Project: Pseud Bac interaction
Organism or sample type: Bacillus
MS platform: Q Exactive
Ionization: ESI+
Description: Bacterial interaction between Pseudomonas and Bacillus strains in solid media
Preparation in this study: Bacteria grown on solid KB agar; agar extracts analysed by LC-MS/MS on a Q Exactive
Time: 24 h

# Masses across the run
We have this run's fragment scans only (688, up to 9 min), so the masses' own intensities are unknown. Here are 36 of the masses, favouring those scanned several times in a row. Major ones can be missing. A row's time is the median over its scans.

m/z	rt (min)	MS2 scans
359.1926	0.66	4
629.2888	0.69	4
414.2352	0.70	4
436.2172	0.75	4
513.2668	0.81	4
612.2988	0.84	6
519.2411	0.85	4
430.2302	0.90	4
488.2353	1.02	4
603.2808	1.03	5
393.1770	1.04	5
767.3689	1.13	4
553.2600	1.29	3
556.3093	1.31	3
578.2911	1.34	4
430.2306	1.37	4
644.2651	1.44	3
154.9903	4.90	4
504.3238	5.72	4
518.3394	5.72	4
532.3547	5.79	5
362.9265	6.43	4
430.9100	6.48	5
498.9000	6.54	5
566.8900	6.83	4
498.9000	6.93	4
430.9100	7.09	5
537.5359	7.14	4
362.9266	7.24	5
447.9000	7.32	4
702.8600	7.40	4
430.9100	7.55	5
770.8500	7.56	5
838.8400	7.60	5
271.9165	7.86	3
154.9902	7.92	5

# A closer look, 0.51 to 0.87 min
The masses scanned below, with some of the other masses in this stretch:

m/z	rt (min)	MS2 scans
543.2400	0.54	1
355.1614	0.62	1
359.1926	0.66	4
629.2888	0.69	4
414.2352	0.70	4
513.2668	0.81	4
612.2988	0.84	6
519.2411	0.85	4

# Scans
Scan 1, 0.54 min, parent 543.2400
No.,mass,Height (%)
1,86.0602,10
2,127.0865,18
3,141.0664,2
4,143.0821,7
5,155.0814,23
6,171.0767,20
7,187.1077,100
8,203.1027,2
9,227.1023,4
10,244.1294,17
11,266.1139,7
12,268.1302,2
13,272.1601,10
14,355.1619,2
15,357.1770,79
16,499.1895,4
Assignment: C22H35N6O10+; most likely C22H34N6O10 as [M+H]+. No structure assigned.
Peak formulas, by exact mass:
- 86.0602 C4H8NO+
- 127.0865 C6H11N2O+
- 143.0821 C6H11N2O2+
- 155.0814 C7H11N2O2+
- 171.0767 C7H11N2O3+
- 187.1077 C8H15N2O3+
- 244.1294 C10H18N3O4+
- 266.1139 C12H16N3O4+
- 272.1601 C12H22N3O4+

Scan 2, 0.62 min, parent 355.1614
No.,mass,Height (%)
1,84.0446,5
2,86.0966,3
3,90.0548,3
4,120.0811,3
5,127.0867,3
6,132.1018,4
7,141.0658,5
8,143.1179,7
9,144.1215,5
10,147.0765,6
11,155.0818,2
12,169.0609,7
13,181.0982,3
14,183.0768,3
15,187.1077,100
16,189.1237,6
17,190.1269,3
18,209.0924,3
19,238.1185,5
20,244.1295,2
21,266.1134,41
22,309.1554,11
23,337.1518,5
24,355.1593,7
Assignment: C15H23N4O6+; most likely C15H22N4O6 as [M+H]+. No structure assigned.
Peak formulas, by exact mass:
- 84.0446 C4H6NO+
- 141.0658 C6H9N2O2+
- 143.1179 C7H15N2O+
- 147.0765 C5H11N2O3+
- 169.0609 C7H9N2O3+
- 187.1077 C8H15N2O3+
- 189.1237 C8H17N2O3+
- 238.1185 C11H16N3O3+
- 266.1134 C12H16N3O4+ loss of C3H7NO2
- 309.1554 C14H21N4O4+ loss of CH2O2
- 337.1518 C15H21N4O5+ loss of H2O
- 355.1593 C15H23N4O6+ precursor
Ranked candidates:
- CC(NC(=O)C1CCCN1C(=O)CNC(=O)C1CCC(=O)N1)C(=O)O as [M+H]+ (in silico) 0.17
- CC(NC(=O)C1CCCN1C(=O)CNC(=O)C(N)CCC(=O)O)C(=O)O as [M+H-H2O]+ (in silico) 0.03
- not listed 0.80

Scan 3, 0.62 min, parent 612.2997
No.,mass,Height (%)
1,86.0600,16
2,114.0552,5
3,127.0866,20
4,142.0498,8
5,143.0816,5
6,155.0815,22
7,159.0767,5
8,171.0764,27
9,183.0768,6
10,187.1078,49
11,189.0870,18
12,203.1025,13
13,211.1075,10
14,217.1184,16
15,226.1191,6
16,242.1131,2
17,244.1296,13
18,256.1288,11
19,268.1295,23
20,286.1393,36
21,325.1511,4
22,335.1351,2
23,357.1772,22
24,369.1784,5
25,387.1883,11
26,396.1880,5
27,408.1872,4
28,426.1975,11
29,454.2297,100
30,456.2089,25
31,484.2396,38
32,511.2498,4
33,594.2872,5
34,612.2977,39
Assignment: C26H42N7O10+; most likely C26H41N7O10 as [M+H]+. No structure assigned. Class: Carboxylic acids and derivatives.
Peak formulas, by exact mass:
- 86.0600 C4H8NO+
- 114.0552 C5H8NO2+
- 127.0866 C6H11N2O+
- 142.0498 C6H8NO3+
- 143.0816 C6H11N2O2+
- 155.0815 C7H11N2O2+
- 159.0767 C6H11N2O3+
- 171.0764 C7H11N2O3+
- 183.0768 C8H11N2O3+
- 187.1078 C8H15N2O3+
- 189.0870 C7H13N2O4+
- 203.1025 C8H15N2O4+
- 211.1075 C10H15N2O3+
- 217.1184 C9H17N2O4+
- 226.1191 C10H16N3O3+
- 244.1296 C10H18N3O4+
- 256.1288 C11H18N3O4+
- 286.1393 C12H20N3O5+
- 387.1883 C16H27N4O7+
- 426.1975 C18H28N5O7+
- 454.2297 C20H32N5O7+
- 456.2089 C19H30N5O8+
- 484.2396 C21H34N5O8+
- 511.2498 C22H35N6O8+
- 594.2872 C26H40N7O9+ loss of H2O
- 612.2977 C26H42N7O10+ precursor

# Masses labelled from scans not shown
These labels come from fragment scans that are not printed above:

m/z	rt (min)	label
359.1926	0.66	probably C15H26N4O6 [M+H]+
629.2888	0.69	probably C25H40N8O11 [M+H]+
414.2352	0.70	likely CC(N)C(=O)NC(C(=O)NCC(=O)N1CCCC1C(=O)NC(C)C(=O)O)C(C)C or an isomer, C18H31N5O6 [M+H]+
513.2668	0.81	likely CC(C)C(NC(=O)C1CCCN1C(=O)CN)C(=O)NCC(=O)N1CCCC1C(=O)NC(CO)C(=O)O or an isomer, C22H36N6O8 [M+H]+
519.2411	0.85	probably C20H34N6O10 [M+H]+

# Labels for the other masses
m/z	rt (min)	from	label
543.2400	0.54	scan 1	probably C22H34N6O10 [M+H]+
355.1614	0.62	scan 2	probably C15H22N4O6 [M+H]+
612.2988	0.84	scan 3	probably C26H41N7O10 [M+H]+